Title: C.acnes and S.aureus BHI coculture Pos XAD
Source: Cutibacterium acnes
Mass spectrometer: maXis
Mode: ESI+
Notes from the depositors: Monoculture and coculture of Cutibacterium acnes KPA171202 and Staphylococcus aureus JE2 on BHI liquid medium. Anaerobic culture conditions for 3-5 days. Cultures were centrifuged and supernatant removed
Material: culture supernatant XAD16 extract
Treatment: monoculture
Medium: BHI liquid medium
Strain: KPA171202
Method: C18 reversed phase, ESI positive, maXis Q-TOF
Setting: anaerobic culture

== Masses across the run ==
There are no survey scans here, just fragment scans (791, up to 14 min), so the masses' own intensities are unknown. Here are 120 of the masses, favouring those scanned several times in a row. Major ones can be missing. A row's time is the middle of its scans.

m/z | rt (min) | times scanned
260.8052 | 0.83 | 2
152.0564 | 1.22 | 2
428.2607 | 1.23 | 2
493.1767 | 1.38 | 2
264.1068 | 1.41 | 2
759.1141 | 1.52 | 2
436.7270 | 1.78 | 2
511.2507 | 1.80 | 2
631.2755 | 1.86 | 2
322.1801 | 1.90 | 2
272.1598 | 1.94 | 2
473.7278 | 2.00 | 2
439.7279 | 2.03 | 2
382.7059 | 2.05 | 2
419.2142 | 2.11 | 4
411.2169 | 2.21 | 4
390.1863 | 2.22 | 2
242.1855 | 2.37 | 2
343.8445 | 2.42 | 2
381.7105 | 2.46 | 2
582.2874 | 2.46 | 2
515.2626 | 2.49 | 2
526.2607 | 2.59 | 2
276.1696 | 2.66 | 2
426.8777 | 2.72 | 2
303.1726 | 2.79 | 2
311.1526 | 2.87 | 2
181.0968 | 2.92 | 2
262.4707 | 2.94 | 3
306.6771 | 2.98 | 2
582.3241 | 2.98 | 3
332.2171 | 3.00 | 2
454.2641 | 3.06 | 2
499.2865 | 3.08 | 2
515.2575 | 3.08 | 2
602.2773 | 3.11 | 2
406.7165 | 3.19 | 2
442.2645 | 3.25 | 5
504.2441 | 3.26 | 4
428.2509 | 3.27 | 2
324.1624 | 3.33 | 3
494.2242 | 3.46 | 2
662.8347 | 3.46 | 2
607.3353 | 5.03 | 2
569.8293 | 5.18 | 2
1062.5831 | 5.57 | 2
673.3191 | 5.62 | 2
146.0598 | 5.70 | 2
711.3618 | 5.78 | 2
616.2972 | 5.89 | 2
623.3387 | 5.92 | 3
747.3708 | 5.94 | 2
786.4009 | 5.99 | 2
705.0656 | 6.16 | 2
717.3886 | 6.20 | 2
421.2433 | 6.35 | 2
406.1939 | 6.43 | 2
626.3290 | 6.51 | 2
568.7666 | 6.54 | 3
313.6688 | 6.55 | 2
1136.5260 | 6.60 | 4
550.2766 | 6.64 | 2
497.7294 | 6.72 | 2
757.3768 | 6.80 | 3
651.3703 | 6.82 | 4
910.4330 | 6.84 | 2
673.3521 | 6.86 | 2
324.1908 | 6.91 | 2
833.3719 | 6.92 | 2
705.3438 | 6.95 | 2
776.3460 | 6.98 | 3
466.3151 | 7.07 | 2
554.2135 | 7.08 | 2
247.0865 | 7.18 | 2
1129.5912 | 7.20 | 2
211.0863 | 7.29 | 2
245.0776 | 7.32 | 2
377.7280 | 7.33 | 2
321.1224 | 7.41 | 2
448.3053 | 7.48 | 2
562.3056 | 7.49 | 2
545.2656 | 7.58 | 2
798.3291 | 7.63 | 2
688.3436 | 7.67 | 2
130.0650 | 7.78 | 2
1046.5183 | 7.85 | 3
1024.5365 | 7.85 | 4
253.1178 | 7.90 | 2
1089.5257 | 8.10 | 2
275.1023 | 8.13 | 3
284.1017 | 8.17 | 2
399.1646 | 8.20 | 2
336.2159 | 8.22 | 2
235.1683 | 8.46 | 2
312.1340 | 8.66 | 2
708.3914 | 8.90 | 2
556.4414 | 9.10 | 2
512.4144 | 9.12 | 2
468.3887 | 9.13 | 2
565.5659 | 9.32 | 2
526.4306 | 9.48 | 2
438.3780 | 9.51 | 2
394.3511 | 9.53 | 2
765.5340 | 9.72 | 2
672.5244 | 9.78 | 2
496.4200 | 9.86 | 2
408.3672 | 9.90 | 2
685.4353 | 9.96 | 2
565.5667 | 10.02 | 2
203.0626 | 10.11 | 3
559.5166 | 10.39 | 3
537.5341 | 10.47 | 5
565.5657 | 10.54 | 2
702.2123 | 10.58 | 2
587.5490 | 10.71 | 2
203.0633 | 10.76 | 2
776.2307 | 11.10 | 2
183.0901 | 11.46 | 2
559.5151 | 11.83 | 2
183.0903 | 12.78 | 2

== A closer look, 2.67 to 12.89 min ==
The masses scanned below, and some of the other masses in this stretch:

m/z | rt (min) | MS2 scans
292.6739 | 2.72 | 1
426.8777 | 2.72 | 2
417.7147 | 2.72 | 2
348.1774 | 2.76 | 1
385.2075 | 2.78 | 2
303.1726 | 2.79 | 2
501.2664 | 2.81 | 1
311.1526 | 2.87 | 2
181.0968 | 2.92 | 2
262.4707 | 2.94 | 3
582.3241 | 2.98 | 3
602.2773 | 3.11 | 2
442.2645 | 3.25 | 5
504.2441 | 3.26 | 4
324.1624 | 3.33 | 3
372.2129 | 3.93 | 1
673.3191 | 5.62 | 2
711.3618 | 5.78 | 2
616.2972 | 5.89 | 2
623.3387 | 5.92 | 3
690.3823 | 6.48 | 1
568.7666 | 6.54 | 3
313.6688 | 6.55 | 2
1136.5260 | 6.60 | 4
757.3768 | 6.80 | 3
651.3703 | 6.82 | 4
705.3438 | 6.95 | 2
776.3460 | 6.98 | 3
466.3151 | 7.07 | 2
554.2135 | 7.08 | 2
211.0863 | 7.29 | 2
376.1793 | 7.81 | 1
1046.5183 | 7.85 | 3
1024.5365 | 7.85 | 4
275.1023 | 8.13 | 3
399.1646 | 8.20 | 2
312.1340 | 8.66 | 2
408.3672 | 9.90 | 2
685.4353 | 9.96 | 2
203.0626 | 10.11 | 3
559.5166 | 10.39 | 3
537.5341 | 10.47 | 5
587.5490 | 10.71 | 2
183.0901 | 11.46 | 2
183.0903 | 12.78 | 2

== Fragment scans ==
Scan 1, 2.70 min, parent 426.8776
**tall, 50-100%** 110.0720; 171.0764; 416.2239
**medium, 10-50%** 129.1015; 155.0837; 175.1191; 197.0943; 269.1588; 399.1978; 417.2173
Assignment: Unassigned.

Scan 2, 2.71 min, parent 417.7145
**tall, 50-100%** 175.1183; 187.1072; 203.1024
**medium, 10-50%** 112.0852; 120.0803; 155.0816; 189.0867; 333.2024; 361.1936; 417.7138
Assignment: By mass alone: 120.0803 C8H10N+. Possible markers: 120.0803 (phenylalanine immonium).

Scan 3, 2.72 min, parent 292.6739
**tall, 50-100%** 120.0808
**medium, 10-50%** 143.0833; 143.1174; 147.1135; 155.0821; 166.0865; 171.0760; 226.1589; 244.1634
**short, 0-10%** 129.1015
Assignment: Unassigned.

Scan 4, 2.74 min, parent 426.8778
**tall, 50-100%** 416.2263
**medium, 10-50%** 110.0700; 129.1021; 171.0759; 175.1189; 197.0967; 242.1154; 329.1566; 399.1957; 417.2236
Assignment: By mass alone: 171.0759 C7H11N2O3+, 129.1021 C6H13N2O+.

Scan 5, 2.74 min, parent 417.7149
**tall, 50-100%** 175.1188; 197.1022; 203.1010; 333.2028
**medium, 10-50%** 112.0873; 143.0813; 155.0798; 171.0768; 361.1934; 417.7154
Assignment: By mass alone: 143.0813 C6H11N2O2+.

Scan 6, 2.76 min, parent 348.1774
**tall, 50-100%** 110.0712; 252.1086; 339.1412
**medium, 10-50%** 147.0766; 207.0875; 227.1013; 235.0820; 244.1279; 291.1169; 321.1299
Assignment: No annotation.

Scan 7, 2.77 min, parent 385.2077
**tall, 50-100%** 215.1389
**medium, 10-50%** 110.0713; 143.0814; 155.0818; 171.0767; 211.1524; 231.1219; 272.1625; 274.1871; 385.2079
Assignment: Tentative composition C17H29N4O6+.
Annotated peaks:
  385.2079 = C17H29N4O6+ (precursor)
  231.1219 = C11H19O5+ (C6H10N4O lost)
  215.1389 = C10H19N2O3+ (C7H10N2O3 lost)
  171.0767 = C7H11N2O3+
  155.0818 = C7H11N2O2+
  143.0814 = C6H11N2O2+
  110.0713 = C5H8N3+

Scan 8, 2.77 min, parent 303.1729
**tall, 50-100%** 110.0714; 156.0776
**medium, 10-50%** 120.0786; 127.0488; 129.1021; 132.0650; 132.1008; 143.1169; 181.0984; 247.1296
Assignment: By mass alone: 132.0650 C5H10NO3+, 129.1021 C6H13N2O+.

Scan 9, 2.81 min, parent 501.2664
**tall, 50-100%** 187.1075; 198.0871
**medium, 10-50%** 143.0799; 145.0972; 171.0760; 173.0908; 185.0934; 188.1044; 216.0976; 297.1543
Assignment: Tentative composition C21H37N6O8+.
Annotated peaks:
  216.0976 = C8H14N3O4+
  198.0871 = C8H12N3O3+
  187.1075 = C8H15N2O3+
  185.0934 = C11H11N3+•
  173.0908 = C7H13N2O3+
  171.0760 = C7H11N2O3+
  145.0972 = C6H13N2O2+

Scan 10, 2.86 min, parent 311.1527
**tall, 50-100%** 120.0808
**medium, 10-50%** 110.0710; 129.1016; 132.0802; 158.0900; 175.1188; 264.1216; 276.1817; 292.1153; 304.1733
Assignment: By mass alone: 132.0802 C9H10N+, 120.0808 C8H10N+, 110.0710 C5H8N3+. Possible markers: 120.0808 (phenylalanine immonium), 110.0710 (histidine immonium).

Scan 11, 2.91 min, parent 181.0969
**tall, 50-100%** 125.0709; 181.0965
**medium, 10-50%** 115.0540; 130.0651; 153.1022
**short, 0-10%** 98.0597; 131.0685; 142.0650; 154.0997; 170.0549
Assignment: Tentative composition C9H13N2O2+.
Annotated peaks:
  181.0965 = C9H13N2O2+ (precursor)
  153.1022 = C8H13N2O+ (CO lost)
  125.0709 = C6H9N2O+ (C3H4O lost)
  98.0597 = C5H8NO+ (C4H5NO lost)

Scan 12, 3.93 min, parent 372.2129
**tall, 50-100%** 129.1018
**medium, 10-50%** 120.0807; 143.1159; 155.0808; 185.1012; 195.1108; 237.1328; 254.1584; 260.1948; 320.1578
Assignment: By mass alone: 120.0807 C8H10N+. Possible markers: 120.0807 (phenylalanine immonium).

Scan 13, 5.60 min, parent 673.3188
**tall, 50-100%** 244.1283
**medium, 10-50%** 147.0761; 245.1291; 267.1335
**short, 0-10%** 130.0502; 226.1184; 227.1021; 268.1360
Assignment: By mass alone: 147.0761 C5H11N2O3+, 130.0502 C5H8NO3+.

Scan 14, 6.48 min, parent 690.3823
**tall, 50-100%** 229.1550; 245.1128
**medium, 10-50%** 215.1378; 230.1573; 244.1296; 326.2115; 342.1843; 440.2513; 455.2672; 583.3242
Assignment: Not annotated.

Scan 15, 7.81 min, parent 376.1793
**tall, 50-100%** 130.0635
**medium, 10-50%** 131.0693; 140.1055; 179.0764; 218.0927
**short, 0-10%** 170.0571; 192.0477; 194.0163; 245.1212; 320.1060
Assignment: No annotation.

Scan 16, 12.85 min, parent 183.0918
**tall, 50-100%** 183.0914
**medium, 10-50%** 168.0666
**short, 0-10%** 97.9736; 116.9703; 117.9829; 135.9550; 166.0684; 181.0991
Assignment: Tentative composition C12H11N2+. A better scan would help confirm this.

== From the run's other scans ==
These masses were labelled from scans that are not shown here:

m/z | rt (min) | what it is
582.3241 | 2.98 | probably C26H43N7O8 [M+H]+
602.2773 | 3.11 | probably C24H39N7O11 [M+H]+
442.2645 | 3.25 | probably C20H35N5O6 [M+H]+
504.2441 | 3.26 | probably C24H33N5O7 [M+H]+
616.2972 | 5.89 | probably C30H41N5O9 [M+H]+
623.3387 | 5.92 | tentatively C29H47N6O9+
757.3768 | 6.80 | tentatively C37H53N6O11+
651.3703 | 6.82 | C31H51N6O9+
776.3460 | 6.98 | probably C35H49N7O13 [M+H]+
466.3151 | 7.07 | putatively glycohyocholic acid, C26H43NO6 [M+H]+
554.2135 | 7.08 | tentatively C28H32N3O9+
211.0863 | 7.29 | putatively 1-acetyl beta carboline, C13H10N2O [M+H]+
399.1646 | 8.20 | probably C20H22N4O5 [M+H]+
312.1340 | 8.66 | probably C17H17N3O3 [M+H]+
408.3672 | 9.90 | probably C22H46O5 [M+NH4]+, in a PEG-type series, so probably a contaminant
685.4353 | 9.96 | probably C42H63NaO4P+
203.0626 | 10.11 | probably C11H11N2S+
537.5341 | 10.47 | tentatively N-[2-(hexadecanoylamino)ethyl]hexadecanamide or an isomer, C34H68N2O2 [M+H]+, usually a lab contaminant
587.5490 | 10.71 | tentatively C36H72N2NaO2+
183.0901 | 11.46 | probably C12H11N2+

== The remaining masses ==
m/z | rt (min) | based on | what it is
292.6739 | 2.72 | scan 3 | no label
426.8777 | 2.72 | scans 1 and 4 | no label
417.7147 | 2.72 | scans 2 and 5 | no label
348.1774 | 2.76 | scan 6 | no label
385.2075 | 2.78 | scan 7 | tentatively C17H29N4O6+
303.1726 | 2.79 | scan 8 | no label
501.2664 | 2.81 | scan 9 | tentatively C21H37N6O8+
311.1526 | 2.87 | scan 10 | no label
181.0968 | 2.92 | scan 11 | tentatively C9H13N2O2+
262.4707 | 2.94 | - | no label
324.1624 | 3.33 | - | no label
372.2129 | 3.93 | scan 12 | no label
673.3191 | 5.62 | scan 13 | no label
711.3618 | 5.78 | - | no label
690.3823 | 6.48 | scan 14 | no label
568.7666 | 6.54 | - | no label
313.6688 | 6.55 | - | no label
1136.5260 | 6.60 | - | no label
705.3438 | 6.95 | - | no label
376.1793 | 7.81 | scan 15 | no label
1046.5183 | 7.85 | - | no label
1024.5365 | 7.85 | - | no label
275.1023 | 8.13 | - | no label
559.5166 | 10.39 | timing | probably [M+Na]+ of the molecule that gives 537.5341 (tentatively N-[2-(hexadecanoylamino)ethyl]hexadecanamide or an isomer), usually a lab contaminant
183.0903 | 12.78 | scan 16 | tentatively C12H11N2+

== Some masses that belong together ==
- At 10.47 min, 2 masses probably come from one molecule, tentatively N-[2-(hexadecanoylamino)ethyl]hexadecanamide or an isomer (C34H68N2O2), usually a lab contaminant: 537.5341 [M+H]+ and 559.5166 [M+Na]+.